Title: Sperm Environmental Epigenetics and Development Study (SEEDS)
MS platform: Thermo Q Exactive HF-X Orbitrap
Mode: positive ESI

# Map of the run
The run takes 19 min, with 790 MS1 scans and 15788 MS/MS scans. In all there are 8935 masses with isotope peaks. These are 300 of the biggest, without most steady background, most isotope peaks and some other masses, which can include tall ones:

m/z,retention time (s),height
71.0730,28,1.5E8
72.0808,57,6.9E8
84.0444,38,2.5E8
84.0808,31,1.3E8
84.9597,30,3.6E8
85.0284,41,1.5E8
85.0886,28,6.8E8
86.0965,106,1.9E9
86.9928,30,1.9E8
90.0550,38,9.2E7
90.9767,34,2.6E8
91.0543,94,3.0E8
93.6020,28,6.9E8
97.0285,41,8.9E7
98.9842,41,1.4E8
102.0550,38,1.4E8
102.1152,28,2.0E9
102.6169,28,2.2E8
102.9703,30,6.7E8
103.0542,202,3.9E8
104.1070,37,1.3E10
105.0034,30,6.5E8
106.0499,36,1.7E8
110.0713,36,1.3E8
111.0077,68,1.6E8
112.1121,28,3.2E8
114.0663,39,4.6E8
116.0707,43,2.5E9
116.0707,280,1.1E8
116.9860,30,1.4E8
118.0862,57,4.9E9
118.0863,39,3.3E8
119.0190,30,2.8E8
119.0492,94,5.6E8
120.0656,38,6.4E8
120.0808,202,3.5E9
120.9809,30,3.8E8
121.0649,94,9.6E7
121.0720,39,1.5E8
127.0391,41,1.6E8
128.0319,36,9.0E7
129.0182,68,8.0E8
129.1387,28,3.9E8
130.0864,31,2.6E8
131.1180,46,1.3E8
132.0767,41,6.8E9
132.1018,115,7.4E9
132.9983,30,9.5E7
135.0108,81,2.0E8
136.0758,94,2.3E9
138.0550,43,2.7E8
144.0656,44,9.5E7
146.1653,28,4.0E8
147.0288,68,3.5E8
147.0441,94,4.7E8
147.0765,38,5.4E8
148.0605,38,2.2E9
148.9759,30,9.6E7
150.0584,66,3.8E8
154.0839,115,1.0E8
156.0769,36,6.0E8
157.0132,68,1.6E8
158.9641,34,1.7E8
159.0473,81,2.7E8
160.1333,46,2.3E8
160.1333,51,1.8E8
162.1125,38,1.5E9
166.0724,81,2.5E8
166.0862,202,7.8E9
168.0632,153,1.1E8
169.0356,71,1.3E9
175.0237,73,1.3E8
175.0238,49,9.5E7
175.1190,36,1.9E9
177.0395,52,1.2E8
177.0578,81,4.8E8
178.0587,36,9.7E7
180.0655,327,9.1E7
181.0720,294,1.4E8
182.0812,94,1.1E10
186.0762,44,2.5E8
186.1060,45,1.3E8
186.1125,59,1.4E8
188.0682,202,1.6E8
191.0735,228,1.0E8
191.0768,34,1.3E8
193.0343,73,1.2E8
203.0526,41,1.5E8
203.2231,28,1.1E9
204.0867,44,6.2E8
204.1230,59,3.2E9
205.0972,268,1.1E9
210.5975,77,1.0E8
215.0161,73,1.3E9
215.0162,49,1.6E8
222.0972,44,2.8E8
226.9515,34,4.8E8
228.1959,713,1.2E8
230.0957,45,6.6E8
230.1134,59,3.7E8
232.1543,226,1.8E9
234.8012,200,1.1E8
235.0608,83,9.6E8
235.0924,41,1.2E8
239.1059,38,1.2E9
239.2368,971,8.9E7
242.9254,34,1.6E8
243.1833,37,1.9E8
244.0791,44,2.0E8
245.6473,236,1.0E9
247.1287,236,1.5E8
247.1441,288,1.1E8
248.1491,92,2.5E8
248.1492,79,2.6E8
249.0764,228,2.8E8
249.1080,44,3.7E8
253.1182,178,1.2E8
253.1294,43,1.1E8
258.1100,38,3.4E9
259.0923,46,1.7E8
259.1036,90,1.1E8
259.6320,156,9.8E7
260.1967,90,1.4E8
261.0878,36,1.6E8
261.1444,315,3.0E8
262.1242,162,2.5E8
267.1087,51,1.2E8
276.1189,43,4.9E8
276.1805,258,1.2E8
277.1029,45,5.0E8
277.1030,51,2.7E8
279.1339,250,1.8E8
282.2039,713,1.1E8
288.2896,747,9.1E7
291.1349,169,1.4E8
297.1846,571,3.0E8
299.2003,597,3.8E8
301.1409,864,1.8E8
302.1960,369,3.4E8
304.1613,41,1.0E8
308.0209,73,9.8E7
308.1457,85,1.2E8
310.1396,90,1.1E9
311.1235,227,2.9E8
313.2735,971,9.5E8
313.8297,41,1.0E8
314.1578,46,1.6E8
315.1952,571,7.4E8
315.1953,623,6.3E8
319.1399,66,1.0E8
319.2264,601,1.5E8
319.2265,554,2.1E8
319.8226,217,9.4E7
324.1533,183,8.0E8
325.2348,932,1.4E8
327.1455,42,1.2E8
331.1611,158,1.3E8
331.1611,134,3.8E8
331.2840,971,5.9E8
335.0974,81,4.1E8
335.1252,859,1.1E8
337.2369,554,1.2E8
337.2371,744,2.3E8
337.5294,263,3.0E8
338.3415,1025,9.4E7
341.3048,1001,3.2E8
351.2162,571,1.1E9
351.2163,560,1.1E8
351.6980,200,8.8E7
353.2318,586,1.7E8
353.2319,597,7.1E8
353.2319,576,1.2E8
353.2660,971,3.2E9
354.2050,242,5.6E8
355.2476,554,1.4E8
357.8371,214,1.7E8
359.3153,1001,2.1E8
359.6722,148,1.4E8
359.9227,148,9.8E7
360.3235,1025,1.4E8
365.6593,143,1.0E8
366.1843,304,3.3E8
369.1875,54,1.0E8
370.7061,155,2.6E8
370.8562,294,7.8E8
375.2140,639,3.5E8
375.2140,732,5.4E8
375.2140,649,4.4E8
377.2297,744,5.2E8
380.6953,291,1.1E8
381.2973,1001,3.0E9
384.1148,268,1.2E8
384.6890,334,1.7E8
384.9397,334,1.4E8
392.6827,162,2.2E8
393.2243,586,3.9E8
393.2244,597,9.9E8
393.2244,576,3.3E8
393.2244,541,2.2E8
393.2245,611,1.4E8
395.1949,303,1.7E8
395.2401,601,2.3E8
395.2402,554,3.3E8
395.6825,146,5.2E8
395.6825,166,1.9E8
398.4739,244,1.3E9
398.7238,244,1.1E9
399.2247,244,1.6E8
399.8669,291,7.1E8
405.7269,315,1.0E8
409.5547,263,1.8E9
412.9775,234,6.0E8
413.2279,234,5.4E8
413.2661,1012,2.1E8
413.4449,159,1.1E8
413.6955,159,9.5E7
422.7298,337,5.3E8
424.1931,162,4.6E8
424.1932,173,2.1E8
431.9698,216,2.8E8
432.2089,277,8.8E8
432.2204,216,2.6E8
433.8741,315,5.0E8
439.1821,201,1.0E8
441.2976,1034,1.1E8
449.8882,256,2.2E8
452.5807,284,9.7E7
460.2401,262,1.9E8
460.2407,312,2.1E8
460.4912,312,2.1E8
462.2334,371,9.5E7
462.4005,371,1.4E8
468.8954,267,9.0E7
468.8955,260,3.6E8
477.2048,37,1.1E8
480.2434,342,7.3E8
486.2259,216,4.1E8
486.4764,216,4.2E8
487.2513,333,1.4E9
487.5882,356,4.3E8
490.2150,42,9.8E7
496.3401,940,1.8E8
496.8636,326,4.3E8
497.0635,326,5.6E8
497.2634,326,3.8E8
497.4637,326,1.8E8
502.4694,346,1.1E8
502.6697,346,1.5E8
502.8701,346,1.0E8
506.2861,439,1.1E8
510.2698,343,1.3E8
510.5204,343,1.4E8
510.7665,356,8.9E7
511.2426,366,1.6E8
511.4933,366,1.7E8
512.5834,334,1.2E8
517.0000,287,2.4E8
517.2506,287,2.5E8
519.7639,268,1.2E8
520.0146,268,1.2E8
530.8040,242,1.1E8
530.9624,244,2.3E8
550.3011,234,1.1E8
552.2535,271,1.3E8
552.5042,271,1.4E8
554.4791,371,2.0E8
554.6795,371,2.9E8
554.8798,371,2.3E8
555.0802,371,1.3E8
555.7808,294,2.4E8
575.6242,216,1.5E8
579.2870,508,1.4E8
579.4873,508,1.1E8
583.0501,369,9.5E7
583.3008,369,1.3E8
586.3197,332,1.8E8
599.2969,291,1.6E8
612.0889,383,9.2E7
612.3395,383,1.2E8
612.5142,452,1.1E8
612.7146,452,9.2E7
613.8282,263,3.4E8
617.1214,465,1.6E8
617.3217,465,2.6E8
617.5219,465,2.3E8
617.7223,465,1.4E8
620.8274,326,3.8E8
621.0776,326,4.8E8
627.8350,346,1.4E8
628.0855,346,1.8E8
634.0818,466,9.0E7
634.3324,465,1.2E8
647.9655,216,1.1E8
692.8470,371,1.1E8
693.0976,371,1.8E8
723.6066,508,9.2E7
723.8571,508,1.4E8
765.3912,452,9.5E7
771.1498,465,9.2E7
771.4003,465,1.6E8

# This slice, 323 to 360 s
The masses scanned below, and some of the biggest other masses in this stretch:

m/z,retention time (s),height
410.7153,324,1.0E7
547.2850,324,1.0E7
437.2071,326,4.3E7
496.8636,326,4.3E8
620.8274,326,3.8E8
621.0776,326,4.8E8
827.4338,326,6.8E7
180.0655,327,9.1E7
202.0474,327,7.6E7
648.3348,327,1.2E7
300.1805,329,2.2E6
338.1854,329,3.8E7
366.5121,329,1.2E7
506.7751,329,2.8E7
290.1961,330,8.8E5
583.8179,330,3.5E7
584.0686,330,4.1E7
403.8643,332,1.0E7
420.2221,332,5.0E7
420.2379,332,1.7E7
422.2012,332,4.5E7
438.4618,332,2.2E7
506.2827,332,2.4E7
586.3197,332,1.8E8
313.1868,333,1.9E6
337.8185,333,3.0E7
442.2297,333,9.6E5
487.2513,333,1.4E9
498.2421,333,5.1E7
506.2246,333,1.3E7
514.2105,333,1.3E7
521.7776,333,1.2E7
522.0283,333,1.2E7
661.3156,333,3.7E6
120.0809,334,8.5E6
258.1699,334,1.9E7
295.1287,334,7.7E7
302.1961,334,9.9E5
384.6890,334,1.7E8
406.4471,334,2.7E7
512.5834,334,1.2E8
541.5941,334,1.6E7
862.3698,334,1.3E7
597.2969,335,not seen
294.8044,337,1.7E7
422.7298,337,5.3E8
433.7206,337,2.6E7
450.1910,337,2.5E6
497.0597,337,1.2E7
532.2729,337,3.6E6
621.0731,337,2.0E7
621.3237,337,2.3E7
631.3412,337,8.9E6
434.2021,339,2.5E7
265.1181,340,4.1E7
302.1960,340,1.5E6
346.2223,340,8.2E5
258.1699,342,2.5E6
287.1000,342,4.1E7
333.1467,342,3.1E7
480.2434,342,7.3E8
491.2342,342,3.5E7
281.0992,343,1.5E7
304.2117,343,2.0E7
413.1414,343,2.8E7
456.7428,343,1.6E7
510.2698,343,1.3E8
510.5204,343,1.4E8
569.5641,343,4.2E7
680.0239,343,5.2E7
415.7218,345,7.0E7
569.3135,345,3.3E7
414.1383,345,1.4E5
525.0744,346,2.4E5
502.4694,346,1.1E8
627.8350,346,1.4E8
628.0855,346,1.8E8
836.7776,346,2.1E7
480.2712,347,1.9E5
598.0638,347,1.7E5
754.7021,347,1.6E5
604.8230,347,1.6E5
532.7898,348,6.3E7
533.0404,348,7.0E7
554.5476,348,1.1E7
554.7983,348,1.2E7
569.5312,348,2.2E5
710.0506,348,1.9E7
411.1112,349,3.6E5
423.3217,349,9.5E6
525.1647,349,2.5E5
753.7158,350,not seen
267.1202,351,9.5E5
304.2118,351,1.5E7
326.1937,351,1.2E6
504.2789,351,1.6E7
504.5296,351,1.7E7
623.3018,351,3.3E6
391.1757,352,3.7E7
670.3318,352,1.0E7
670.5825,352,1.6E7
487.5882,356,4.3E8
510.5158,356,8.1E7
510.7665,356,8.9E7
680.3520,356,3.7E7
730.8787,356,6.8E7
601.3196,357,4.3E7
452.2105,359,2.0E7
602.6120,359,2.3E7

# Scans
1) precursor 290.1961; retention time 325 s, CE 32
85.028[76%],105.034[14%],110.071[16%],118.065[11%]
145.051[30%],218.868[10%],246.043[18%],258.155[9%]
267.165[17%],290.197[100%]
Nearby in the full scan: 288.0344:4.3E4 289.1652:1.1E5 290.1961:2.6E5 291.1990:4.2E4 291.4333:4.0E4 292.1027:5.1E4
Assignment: [M+H]+ of CAR 7:0;O, C14H27NO5 (rule-based lipid annotation). Only the carbons, unsaturation and extra oxygens of the chain are known.
Fragment ions: 85.028 C4H5O2+; 105.034 C7H5O+; 118.065 C8H8N+; 290.197 precursor

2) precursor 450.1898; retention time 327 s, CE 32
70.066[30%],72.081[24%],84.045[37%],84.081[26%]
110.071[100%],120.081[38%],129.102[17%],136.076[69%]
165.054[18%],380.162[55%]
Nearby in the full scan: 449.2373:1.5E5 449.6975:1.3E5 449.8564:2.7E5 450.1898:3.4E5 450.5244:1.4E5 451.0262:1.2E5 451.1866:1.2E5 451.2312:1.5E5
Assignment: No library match. Tentative formulas, best first: C18H32N3O8S+, score 0.11. Small ions: 136.076 C8H10NO+, 129.102 C6H13N2O+, 120.081 C8H10N+, 110.071 C5H8N3+, 84.081 C5H10N+, 84.045 C4H6NO+, 72.081 C4H10N+, 70.066 C4H8N+. Often a marker: 136.076 (tyrosine immonium), 120.081 (phenylalanine immonium), 110.071 (histidine immonium); isomers are possible. The spectrum may be mixed.

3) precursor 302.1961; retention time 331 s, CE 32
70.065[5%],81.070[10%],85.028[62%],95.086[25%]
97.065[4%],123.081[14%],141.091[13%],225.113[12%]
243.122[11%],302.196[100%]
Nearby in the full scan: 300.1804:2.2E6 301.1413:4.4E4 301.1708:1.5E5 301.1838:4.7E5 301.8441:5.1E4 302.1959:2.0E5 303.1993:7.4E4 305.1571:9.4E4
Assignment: [M+H]+ of CAR 8:1;O, C15H27NO5 (rule-based lipid annotation).
Fragment ions: 70.065 C4H8N+; 81.070 C6H9+; 85.028 C4H5O2+; 95.086 C7H11+; 97.065 C6H9O+; 123.081 C8H11O+ (C7H17NO4 lost); 141.091 C8H13O2+ (C7H15NO3 lost); 225.113 C12H17O4+; 243.122 C12H19O5+ (C3H9N lost); 302.196 precursor

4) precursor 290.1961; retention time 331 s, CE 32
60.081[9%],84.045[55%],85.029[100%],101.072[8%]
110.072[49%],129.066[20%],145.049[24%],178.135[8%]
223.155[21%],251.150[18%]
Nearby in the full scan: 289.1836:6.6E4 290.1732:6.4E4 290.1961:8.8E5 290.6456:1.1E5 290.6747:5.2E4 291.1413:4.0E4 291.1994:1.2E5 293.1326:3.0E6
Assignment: CAR 7:0;O, C14H27NO5, [M+H]+; acylcarnitine by its class-specific fragments. Only the carbons, unsaturation and extra oxygens of the chain are known.
Fragment ions: 60.081 C3H10N+; 84.045 C4H6NO+; 85.029 C4H5O2+; 145.049 C6H9O4+ (C8H19NO lost); 223.155 C10H23O5+ (C4H5N lost)

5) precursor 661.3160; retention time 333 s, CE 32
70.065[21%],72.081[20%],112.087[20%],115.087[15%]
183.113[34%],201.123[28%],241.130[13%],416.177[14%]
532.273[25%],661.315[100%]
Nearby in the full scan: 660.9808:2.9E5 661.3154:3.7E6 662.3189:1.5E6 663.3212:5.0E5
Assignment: Likely formula C26H44N8O12 ([M+H]+, ion C26H45N8O12+).
Fragment ions: 70.065 C4H8N+; 72.081 C4H10N+; 112.087 C5H10N3+; 115.087 C5H11N2O+; 183.113 C9H15N2O2+; 201.123 C9H17N2O3+; 241.130 C10H17N4O3+; 532.273 C21H38N7O9+ (C5H7NO3 lost); 661.315 precursor

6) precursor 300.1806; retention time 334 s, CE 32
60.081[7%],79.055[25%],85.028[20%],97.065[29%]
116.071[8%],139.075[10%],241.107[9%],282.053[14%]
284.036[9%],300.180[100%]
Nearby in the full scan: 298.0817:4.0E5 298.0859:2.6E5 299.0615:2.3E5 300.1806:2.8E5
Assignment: acylcarnitine; CAR 8:2;O; C15H25NO5; [M+H]+. Only the carbons, unsaturation and extra oxygens of the chain are known.
Fragment ions: 60.081 C3H10N+; 79.055 C6H7+; 85.028 C4H5O2+; 97.065 C6H9O+; 116.071 C5H10NO2+ (C10H16O3 lost); 139.075 C8H11O2+ (C7H15NO3 lost); 241.107 C12H17O5+ (C3H9N lost); 300.180 precursor

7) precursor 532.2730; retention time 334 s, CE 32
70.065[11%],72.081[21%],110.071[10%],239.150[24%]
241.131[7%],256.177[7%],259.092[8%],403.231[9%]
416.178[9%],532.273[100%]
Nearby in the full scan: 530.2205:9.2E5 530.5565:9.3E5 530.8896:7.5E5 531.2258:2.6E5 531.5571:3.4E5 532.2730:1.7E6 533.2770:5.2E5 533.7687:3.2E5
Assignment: The ion is C21H38N7O9+.
Fragment ions: 70.065 C4H8N+; 72.081 C4H10N+; 110.071 C5H8N3+; 239.150 C11H19N4O2+; 241.131 C10H17N4O3+; 256.177 C11H22N5O2+; 259.092 C10H15N2O6+; 403.231 C16H31N6O6+ (C5H7NO3 lost); 416.178 C16H26N5O8+ (C5H12N2O lost); 532.273 precursor

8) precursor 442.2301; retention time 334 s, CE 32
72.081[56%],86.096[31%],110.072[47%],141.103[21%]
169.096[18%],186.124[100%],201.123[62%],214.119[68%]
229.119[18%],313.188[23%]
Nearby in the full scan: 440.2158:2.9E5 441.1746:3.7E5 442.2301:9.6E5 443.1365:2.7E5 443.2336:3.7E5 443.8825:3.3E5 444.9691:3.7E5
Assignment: Tentative composition C19H32N5O7+.
Fragment ions: 72.081 C4H10N+; 86.096 C5H12N+; 110.072 C5H8N3+; 141.103 C7H13N2O+; 169.096 C8H13N2O2+; 186.124 C8H16N3O2+; 201.123 C9H17N2O3+; 214.119 C9H16N3O3+; 229.119 C10H17N2O4+; 313.188 C14H25N4O4+ (C5H7NO3 lost)

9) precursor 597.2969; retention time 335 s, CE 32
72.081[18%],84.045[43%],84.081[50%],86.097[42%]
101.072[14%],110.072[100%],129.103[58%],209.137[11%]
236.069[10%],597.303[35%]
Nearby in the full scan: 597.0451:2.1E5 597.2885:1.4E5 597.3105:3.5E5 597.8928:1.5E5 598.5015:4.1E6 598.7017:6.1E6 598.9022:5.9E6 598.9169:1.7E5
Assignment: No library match. Formula: undetermined. Small ions: 129.103 C6H13N2O+, 110.072 C5H8N3+, 101.072 C4H9N2O+, 86.097 C5H12N+, 84.081 C5H10N+, 84.045 C4H6NO+, 72.081 C4H10N+. Often a marker: 110.072 (histidine immonium), 86.097 (leucine or isoleucine immonium), 84.081 (lysine or pipecolate immonium); isomers are possible.

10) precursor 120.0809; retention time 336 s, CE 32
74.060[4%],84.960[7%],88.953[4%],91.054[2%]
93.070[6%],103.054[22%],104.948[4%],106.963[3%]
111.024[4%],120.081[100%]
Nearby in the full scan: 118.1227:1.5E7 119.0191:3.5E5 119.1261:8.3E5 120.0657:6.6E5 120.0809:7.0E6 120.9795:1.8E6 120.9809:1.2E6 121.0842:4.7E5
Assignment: The ion is C8H10N+. May be an in-source fragment.
Fragment ions: 91.054 C7H7+ (CH3N lost); 93.070 C7H9+ (HCN lost); 103.054 C8H7+ (NH3 lost); 120.081 precursor

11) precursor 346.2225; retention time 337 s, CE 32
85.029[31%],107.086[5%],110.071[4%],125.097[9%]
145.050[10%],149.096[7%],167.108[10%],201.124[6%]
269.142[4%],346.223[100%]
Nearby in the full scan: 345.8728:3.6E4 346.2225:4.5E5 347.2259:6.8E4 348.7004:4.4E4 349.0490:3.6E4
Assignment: acylcarnitine; CAR 10:1;O2; C17H31NO6; [M+H]+.
Fragment ions: 85.029 C4H5O2+; 107.086 C8H11+; 125.097 C8H13O+; 145.050 C6H9O4+; 149.096 C10H13O+; 167.108 C10H15O2+ (C7H17NO4 lost); 346.223 precursor

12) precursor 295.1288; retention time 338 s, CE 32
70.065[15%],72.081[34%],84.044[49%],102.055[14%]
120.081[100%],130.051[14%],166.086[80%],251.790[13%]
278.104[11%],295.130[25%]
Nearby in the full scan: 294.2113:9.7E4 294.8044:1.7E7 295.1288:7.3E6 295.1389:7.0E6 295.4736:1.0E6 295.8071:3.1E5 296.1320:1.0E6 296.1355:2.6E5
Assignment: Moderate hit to Glutamylphenylalanine, NC(CCC(=O)NC(Cc1ccccc1)C(=O)O)C(=O)O; C14H18N2O5 as [M+H]+. The formula is firmer than the structure.
Fragment ions: 84.044 C4H6NO+; 120.081 C8H10N+ (C6H9NO5 lost); 130.051 C5H8NO3+ (C9H11NO2 lost); 166.086 C9H12NO2+ (C5H7NO3 lost); 295.130 precursor

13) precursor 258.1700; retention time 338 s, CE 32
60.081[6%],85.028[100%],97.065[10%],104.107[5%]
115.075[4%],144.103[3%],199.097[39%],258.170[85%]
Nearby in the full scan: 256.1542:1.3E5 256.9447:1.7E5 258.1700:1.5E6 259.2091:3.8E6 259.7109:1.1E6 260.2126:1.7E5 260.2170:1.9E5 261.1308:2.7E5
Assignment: Level 3: CAR 6:1 | C13H23NO4 | [M+H]+. Double-bond position and branching are not determined.
Fragment ions: 60.081 C3H10N+ (C10H14O4 lost); 85.028 C4H5O2+ (C9H19NO2 lost); 97.065 C6H9O+ (C7H15NO3 lost); 104.107 C5H14NO+ (C8H10O3 lost); 115.075 C6H11O2+ (C7H13NO2 lost); 199.097 C10H15O4+ (C3H9N lost); 258.170 precursor

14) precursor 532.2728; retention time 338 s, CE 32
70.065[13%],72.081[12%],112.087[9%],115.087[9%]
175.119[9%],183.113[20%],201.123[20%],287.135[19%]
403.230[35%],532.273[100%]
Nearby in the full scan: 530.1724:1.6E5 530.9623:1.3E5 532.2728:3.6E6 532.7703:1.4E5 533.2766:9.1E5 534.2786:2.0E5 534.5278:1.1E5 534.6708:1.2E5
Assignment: The ion is C21H38N7O9+.
Fragment ions: 70.065 C4H8N+; 72.081 C4H10N+; 112.087 C5H10N3+; 115.087 C5H11N2O+; 175.119 C6H15N4O2+; 183.113 C9H15N2O2+; 201.123 C9H17N2O3+; 403.230 C16H31N6O6+ (C5H7NO3 lost); 532.273 precursor

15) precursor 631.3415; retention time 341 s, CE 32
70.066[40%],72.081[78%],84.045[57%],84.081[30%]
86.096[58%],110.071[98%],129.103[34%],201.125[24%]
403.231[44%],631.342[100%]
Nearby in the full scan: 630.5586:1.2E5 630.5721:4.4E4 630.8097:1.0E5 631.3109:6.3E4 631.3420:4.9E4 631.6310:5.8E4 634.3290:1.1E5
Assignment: Likely formula C26H46N8O10 ([M+H]+, ion C26H47N8O10+). A better scan would help confirm this. The spectrum may be mixed.
Fragment ions: 70.066 C4H8N+; 72.081 C4H10N+; 84.045 C4H6NO+; 84.081 C5H10N+; 86.096 C5H12N+; 110.071 C5H8N3+; 129.103 C6H13N2O+; 403.231 C16H31N6O6+; 631.342 precursor
Candidates for C26H46N8O10 [M+H]+, with the chance of each: CC(C)C(NC(=O)C(N)CCC(=O)O)C(=O)NC(C(=O)NC(CCCNC(=N)N)C(=O)NC(CCC(=O)O)C(=O)O)C(C)C (in silico): 10%; not listed: 90%

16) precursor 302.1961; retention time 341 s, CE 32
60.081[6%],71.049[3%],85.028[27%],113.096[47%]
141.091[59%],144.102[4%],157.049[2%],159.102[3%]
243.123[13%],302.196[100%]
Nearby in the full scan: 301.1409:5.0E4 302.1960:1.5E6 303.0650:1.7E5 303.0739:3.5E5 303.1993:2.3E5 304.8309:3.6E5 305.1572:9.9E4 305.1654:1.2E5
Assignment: Level 3: CAR 8:1;O | C15H27NO5 | [M+H]+. The places of the oxygens and of any double bond are not determined.
Fragment ions: 60.081 C3H10N+; 71.049 C4H7O+; 85.028 C4H5O2+; 113.096 C7H13O+ (C8H15NO4 lost); 141.091 C8H13O2+ (C7H15NO3 lost); 144.102 C7H14NO2+ (C8H14O3 lost); 157.049 C7H9O4+ (C8H19NO lost); 159.102 C8H15O3+ (C7H13NO2 lost); 243.123 C12H19O5+ (C3H9N lost); 302.196 precursor

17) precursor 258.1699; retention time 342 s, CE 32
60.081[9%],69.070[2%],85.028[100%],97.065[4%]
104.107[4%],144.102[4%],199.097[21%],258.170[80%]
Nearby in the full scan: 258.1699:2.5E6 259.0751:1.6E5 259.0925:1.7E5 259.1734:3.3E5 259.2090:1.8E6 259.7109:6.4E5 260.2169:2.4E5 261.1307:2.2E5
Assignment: Level 3: CAR 6:1 | C13H23NO4 | [M+H]+. The chain is known only by its carbons and double bonds.
Fragment ions: 60.081 C3H10N+ (C10H14O4 lost); 85.028 C4H5O2+ (C9H19NO2 lost); 144.102 C7H14NO2+ (C6H10O2 lost); 199.097 C10H15O4+ (C3H9N lost); 258.170 precursor

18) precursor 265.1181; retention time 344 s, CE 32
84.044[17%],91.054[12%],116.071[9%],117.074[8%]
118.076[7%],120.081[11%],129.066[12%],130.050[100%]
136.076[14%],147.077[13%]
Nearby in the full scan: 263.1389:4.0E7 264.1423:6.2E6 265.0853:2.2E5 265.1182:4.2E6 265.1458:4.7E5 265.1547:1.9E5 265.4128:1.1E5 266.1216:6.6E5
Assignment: [M+H]+ of C13H16N2O4. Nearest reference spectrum Phenylacetylglutamine, NC(=O)CCC(NC(=O)Cc1ccccc1)C(=O)O; the fit is partial, so an isomer is as likely.
Fragment ions: 84.044 C4H6NO+ (C9H11NO3 lost); 91.054 C7H7+ (C6H10N2O4 lost); 129.066 C5H9N2O2+ (C8H8O2 lost); 130.050 C5H8NO3+ (C8H9NO lost); 136.076 C8H10NO+ (C5H7NO3 lost); 147.077 C5H11N2O3+ (C8H6O lost)

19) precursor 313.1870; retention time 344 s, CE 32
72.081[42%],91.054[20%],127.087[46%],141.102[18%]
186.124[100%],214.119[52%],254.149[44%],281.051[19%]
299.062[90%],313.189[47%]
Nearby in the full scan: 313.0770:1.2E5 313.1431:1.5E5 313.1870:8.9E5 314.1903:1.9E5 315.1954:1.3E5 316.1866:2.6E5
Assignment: Comes out with scan 8, which has this ion among its fragments, so it may be a piece broken off in the ion source. From this scan alone: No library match. Formula: undetermined. Small ions: 141.102 C7H13N2O+, 127.087 C6H11N2O+, 91.054 C7H7+, 72.081 C4H10N+. Often a marker: 91.054 (benzyl or tropylium); isomers are possible.

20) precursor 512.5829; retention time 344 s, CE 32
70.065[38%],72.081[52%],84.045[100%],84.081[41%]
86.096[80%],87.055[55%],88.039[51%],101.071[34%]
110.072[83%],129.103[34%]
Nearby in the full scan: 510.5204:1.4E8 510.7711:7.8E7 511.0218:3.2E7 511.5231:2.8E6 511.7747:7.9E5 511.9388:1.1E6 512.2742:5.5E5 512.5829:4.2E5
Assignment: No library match. Formula: undetermined. Small ions: 129.103 C6H13N2O+, 110.072 C5H8N3+, 101.071 C4H9N2O+, 88.039 C3H6NO2+, 87.055 C3H7N2O+, 86.096 C5H12N+, 84.081 C5H10N+, 84.045 C4H6NO+, 72.081 C4H10N+, 70.065 C4H8N+. Often a marker: 110.072 (histidine immonium), 84.081 (lysine or pipecolate immonium), 84.045 (glutamate or glutamine fragment); isomers are possible. The spectrum may be mixed.

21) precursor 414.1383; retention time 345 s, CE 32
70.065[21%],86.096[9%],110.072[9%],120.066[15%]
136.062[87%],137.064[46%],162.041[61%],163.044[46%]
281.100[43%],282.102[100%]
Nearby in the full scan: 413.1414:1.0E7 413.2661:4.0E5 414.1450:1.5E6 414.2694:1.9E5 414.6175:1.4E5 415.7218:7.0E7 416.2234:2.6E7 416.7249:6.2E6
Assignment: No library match. Formula: undetermined. Small ions: 162.041 C6H4N5O+, 136.062 C5H6N5+, 120.066 C4H10NO3+, 110.072 C5H8N3+, 86.096 C5H12N+, 70.065 C4H8N+. Often a marker: 136.062 (protonated adenine), 70.065 (proline immonium); isomers are possible. The spectrum may be mixed.

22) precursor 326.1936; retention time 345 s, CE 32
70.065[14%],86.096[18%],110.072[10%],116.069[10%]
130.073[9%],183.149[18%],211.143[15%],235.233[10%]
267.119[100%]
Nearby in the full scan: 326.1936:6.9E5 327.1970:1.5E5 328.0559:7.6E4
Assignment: The ion is C15H29NNaO5+. Another ion of the same compound would help confirm this.

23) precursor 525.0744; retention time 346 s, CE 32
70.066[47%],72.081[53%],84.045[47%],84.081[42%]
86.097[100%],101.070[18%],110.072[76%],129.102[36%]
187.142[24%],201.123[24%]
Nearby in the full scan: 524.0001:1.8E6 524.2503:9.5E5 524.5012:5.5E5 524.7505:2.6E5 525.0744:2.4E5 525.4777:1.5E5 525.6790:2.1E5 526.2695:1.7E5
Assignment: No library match. Formula: undetermined. Small ions: 129.102 C6H13N2O+, 110.072 C5H8N3+, 101.070 C4H9N2O+, 86.097 C5H12N+, 84.081 C5H10N+, 84.045 C4H6NO+, 72.081 C4H10N+, 70.066 C4H8N+. Often a marker: 110.072 (histidine immonium), 86.097 (leucine or isoleucine immonium), 84.081 (lysine or pipecolate immonium); isomers are possible. The spectrum may be mixed.

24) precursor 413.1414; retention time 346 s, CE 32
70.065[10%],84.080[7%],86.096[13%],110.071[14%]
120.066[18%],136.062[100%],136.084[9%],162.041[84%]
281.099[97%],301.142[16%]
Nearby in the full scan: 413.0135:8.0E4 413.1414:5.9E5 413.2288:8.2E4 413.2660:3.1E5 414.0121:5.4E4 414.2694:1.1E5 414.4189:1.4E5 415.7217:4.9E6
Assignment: Likely N6-Threonylcarbamoyladenosine, CC(O)C(NC(=O)Nc1ncnc2c1ncn2C1OC(CO)C(O)C1O)C(=O)O (C15H20N6O8, [M+H]+). Likely class: Purine nucleosides.
Fragment ions: 70.065 C4H8N+; 84.080 C5H10N+; 86.096 C5H12N+; 110.071 C5H8N3+; 120.066 C4H10NO3+ (piece *NC(C(=O)O)C(C)O); 136.062 C5H6N5+ protonated adenine; 162.041 C6H4N5O+; 281.099 C10H13N6O4+ (piece *n1cnc2c(NC(=O)NC(C(=O)O)C(C)O)ncnc21); 301.142 C14H17N6O2+ (CH4O6 lost)
Candidates for C15H20N6O8 [M+H]+, with the chance of each: N6-Threonylcarbamoyladenosine, CC(O)C(NC(=O)Nc1ncnc2c1ncn2C1OC(CO)C(O)C1O)C(=O)O: 74%; not listed: 26%

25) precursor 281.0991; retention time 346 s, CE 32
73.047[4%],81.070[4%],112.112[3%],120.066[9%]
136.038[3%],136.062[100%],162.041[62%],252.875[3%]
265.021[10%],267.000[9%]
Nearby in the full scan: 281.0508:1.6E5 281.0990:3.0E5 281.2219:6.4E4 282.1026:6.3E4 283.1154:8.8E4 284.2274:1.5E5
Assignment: [M+H]+ of C10H12N6O4; best candidate, uncertain: 3-hydroxy-2-(7H-purin-6-ylcarbamoylamino)butanoic acid, CC(O)C(NC(=O)Nc1ncnc2nc[nH]c12)C(=O)O.
Fragment ions: 81.070 C6H9+; 120.066 C4H10NO3+ (C6H3N5O lost); 136.062 C5H6N5+ (C5H7NO4 lost); 162.041 C6H4N5O+ (C4H9NO3 lost)
Candidates for C10H12N6O4 [M+H]+, with the chance of each: 3-hydroxy-2-(7H-purin-6-ylcarbamoylamino)butanoic acid, CC(O)C(NC(=O)Nc1ncnc2nc[nH]c12)C(=O)O: 65%; not listed: 35%

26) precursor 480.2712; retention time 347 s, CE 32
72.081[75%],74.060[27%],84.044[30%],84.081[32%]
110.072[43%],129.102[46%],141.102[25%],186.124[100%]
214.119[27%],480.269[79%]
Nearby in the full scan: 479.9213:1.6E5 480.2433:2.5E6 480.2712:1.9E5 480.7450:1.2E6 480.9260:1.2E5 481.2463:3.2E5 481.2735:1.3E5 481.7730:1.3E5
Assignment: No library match. Formula: undetermined. Small ions: 141.102 C7H13N2O+, 129.102 C6H13N2O+, 110.072 C5H8N3+, 84.081 C5H10N+, 84.044 C4H6NO+, 74.060 C3H8NO+, 72.081 C4H10N+. Often a marker: 110.072 (histidine immonium), 84.081 (lysine or pipecolate immonium), 84.044 (glutamate or glutamine fragment); isomers are possible. The spectrum may be mixed.

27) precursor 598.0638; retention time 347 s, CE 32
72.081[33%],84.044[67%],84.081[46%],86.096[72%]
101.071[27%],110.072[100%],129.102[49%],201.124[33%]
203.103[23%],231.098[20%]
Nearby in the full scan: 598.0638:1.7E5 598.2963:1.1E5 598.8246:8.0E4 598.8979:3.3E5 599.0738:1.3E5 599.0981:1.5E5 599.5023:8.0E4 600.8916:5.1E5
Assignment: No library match. Formula: undetermined. Small ions: 129.102 C6H13N2O+, 110.072 C5H8N3+, 101.071 C4H9N2O+, 86.096 C5H12N+, 84.081 C5H10N+, 84.044 C4H6NO+, 72.081 C4H10N+. Often a marker: 110.072 (histidine immonium), 86.096 (leucine or isoleucine immonium), 84.081 (lysine or pipecolate immonium); isomers are possible.

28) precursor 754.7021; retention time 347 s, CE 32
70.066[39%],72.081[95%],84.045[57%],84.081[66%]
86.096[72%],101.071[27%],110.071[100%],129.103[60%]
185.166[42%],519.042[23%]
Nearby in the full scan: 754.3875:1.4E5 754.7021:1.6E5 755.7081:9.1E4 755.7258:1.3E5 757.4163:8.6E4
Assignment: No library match. Tentative formulas, best first: C45H92N3O5+, score 0.14. Small ions: 129.103 C6H13N2O+, 110.071 C5H8N3+, 101.071 C4H9N2O+, 86.096 C5H12N+, 84.081 C5H10N+, 84.045 C4H6NO+, 72.081 C4H10N+, 70.066 C4H8N+. Often a marker: 110.071 (histidine immonium), 86.096 (leucine or isoleucine immonium), 84.081 (lysine or pipecolate immonium); isomers are possible.

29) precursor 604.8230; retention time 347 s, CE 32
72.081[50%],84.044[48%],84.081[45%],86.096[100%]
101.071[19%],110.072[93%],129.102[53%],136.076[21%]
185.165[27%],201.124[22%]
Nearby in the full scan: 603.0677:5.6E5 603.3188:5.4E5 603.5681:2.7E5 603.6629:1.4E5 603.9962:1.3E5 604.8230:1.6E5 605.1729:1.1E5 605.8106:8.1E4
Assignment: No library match. Formula: undetermined. Small ions: 136.076 C8H10NO+, 129.102 C6H13N2O+, 110.072 C5H8N3+, 101.071 C4H9N2O+, 86.096 C5H12N+, 84.081 C5H10N+, 84.044 C4H6NO+, 72.081 C4H10N+. Often a marker: 136.076 (tyrosine immonium), 110.072 (histidine immonium), 86.096 (leucine or isoleucine immonium); isomers are possible.

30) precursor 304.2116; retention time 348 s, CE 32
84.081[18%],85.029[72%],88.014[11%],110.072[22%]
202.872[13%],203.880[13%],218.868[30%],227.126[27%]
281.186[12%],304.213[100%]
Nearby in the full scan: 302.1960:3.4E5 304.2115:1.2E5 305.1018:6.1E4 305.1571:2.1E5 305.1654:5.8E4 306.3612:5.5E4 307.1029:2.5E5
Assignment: The ion is C15H30NO5+. A better scan would help confirm this.

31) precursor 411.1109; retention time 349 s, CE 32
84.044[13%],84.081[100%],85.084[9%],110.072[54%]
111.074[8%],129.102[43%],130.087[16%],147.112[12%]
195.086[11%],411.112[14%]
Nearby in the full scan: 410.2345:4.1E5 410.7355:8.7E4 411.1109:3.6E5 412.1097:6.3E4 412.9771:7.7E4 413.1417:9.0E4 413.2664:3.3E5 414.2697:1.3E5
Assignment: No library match. Tentative formulas, best first: C11H19N6O11+, score 0.09. Small ions: 130.087 C6H12NO2+, 129.102 C6H13N2O+, 110.072 C5H8N3+, 84.081 C5H10N+, 84.044 C4H6NO+. Often a marker: 110.072 (histidine immonium), 84.081 (lysine or pipecolate immonium); isomers are possible.

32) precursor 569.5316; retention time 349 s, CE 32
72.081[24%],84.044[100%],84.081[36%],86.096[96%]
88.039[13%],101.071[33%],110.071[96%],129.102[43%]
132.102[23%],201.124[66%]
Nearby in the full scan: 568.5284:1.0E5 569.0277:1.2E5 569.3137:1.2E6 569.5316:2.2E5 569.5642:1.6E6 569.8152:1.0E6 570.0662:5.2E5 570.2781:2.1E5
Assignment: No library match. Formula: undetermined. Small ions: 132.102 C6H14NO2+, 129.102 C6H13N2O+, 110.071 C5H8N3+, 101.071 C4H9N2O+, 88.039 C3H6NO2+, 86.096 C5H12N+, 84.081 C5H10N+, 84.044 C4H6NO+, 72.081 C4H10N+. Often a marker: 110.071 (histidine immonium), 86.096 (leucine or isoleucine immonium), 84.081 (lysine or pipecolate immonium); isomers are possible. The spectrum may be mixed.

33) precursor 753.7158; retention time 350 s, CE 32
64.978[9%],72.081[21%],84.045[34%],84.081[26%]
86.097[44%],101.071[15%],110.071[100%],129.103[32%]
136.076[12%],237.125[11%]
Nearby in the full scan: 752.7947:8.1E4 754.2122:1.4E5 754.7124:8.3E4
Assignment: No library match. Formula: undetermined. Small ions: 136.076 C8H10NO+, 110.071 C5H8N3+, 101.071 C4H9N2O+, 86.097 C5H12N+, 84.081 C5H10N+, 84.045 C4H6NO+, 72.081 C4H10N+. Often a marker: 110.071 (histidine immonium), 86.097 (leucine or isoleucine immonium), 84.081 (lysine or pipecolate immonium); isomers are possible.

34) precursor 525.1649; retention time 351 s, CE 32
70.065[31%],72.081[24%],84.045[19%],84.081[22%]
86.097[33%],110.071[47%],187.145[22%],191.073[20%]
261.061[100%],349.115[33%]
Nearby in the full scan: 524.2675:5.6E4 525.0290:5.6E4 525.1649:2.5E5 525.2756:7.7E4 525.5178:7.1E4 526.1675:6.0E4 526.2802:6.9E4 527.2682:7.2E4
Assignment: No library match. Formula: undetermined. Small ions: 110.071 C5H8N3+, 86.097 C5H12N+, 84.081 C5H10N+, 84.045 C4H6NO+, 72.081 C4H10N+, 70.065 C4H8N+. Often a marker: 110.071 (histidine immonium), 86.097 (leucine or isoleucine immonium), 84.081 (lysine or pipecolate immonium); isomers are possible.

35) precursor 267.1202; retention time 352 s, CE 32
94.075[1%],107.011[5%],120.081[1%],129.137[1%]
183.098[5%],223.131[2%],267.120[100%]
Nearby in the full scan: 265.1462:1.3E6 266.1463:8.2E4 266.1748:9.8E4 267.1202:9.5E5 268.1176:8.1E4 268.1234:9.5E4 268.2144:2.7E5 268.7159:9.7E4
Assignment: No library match. Formula: undetermined. Precursor loses CO2 to 223.131. Small ions: 120.081 C8H10N+. Often a marker: 120.081 (phenylalanine immonium); isomers are possible.

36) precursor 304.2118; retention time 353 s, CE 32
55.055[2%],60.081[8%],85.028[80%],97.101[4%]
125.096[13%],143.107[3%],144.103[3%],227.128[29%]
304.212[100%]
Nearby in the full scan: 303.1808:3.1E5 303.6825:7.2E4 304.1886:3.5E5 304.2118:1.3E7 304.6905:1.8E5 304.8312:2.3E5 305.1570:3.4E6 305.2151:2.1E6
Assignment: Level 3: CAR 8:0;O | C15H29NO5 | [M+H]+.
Fragment ions: 60.081 C3H10N+; 85.028 C4H5O2+; 97.101 C7H13+; 125.096 C8H13O+ (C7H17NO4 lost); 144.103 C7H14NO2+ (C8H16O3 lost); 227.128 C12H19O4+; 304.212 precursor

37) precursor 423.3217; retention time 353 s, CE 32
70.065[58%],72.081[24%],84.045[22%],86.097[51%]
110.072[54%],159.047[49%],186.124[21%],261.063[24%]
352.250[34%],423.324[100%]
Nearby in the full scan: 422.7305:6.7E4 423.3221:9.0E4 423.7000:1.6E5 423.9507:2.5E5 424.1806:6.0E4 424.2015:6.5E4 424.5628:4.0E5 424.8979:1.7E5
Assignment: The ion is C24H43N2O4+. A better scan would help confirm this. The spectrum may be mixed.
Fragment ions: 70.065 C4H8N+; 72.081 C4H10N+; 84.045 C4H6NO+; 86.097 C5H12N+; 423.324 precursor

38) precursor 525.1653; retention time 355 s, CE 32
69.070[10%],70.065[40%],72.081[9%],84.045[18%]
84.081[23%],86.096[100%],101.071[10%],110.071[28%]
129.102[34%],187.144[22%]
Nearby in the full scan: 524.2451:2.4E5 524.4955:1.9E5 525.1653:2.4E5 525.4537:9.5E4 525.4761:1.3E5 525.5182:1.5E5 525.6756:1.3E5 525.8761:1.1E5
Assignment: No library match. Formula: undetermined. Small ions: 129.102 C6H13N2O+, 110.071 C5H8N3+, 101.071 C4H9N2O+, 86.096 C5H12N+, 84.081 C5H10N+, 84.045 C4H6NO+, 72.081 C4H10N+, 70.065 C4H8N+, 69.070 C5H9+. Often a marker: 110.071 (histidine immonium), 86.096 (leucine or isoleucine immonium), 84.081 (lysine or pipecolate immonium); isomers are possible. The spectrum may be mixed.

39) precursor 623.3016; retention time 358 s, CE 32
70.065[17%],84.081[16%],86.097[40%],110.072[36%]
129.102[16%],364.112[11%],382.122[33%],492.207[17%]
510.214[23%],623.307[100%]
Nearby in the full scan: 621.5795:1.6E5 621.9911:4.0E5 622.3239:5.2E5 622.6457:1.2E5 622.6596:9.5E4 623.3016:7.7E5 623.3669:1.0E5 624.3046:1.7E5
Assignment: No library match. Formula: undetermined. Small ions: 129.102 C6H13N2O+, 110.072 C5H8N3+, 86.097 C5H12N+, 84.081 C5H10N+, 70.065 C4H8N+. Often a marker: 110.072 (histidine immonium), 86.097 (leucine or isoleucine immonium), 84.081 (lysine or pipecolate immonium); isomers are possible.

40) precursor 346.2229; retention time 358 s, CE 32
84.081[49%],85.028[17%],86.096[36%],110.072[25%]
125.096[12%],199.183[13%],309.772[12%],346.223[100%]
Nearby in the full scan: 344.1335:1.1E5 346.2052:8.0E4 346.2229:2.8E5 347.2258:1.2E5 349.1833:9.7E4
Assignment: Likely formula C17H31NO6 ([M+H]+, ion C17H32NO6+). A better scan would help confirm this.
Fragment ions: 84.081 C5H10N+; 85.028 C4H5O2+; 86.096 C5H12N+; 125.096 C8H13O+; 346.223 precursor

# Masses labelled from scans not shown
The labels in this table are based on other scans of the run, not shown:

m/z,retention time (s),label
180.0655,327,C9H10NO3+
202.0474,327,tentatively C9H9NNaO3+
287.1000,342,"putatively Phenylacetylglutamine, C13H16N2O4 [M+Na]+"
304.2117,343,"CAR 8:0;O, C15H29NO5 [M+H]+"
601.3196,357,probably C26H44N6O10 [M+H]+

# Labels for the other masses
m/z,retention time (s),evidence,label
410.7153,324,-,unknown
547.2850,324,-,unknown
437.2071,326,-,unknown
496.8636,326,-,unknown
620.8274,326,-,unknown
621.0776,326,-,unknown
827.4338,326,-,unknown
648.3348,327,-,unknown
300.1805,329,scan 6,"CAR 8:2;O, C15H25NO5 [M+H]+"
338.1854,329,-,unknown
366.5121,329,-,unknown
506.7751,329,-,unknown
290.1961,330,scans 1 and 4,"CAR 7:0;O, C14H27NO5 [M+H]+"
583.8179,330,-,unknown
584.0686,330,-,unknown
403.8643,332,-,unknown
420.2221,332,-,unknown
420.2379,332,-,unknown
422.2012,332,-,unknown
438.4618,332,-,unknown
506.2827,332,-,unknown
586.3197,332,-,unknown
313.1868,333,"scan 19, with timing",probably an in-source fragment of the molecule that gives 442.2297 (tentatively C19H32N5O7+)
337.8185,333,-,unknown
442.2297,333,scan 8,tentatively C19H32N5O7+
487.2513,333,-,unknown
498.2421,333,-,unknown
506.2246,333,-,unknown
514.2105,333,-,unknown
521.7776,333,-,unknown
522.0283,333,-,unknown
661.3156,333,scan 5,probably C26H44N8O12 [M+H]+
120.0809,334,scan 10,C8H10N+
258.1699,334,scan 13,"CAR 6:1, C13H23NO4 [M+H]+"
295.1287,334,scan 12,"tentatively Glutamylphenylalanine or an isomer, C14H18N2O5 [M+H]+"
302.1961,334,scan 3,"CAR 8:1;O, C15H27NO5 [M+H]+"
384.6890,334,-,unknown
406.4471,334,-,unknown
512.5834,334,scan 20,unknown
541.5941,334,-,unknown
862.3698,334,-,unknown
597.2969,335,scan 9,unknown
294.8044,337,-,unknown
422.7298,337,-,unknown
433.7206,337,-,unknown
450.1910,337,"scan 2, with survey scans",probably an isotope peak of 449.6891
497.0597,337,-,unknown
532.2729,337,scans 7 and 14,C21H38N7O9+
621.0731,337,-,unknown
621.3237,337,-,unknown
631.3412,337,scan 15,probably C26H46N8O10 [M+H]+ (the spectrum may be mixed)
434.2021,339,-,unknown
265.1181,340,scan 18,"tentatively Phenylacetylglutamine or an isomer, C13H16N2O4 [M+H]+"
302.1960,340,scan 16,"CAR 8:1;O, C15H27NO5 [M+H]+"
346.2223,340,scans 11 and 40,"CAR 10:1;O2, C17H31NO6 [M+H]+"
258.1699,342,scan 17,"CAR 6:1, C13H23NO4 [M+H]+"
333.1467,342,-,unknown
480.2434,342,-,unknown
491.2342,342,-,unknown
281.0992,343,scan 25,"tentatively 3-hydroxy-2-(7H-purin-6-ylcarbamoylamino)butanoic acid, C10H12N6O4 [M+H]+"
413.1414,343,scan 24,"likely N6-Threonylcarbamoyladenosine, C15H20N6O8 [M+H]+"
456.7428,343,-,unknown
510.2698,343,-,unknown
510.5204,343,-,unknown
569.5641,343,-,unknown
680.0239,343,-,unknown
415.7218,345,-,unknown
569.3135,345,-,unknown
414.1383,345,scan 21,unknown
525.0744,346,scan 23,unknown
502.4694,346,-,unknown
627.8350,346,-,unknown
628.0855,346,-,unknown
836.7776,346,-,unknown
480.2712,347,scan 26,unknown
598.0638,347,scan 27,unknown
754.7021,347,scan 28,unknown
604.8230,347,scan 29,unknown
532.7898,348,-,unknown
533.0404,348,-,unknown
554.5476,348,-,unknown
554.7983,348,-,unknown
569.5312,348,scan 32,unknown
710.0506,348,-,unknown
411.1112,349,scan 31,unknown
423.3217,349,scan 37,probably C24H43N2O4+ (the spectrum may be mixed)
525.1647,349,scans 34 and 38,unknown
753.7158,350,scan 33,unknown
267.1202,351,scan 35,unknown
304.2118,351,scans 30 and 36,"CAR 8:0;O, C15H29NO5 [M+H]+"
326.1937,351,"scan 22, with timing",probably [M+Na]+ of the molecule that gives 304.2118 (CAR 8:0;O)
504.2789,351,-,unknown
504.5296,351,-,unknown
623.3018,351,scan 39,unknown
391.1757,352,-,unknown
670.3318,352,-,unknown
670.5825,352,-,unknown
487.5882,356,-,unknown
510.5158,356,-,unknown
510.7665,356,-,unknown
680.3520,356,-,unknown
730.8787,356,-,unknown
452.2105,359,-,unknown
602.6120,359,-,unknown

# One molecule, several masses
- At 351 s, 2 masses probably come from one molecule, CAR 8:0;O (C15H29NO5): 304.2118 [M+H]+ and 326.1937 [M+Na]+.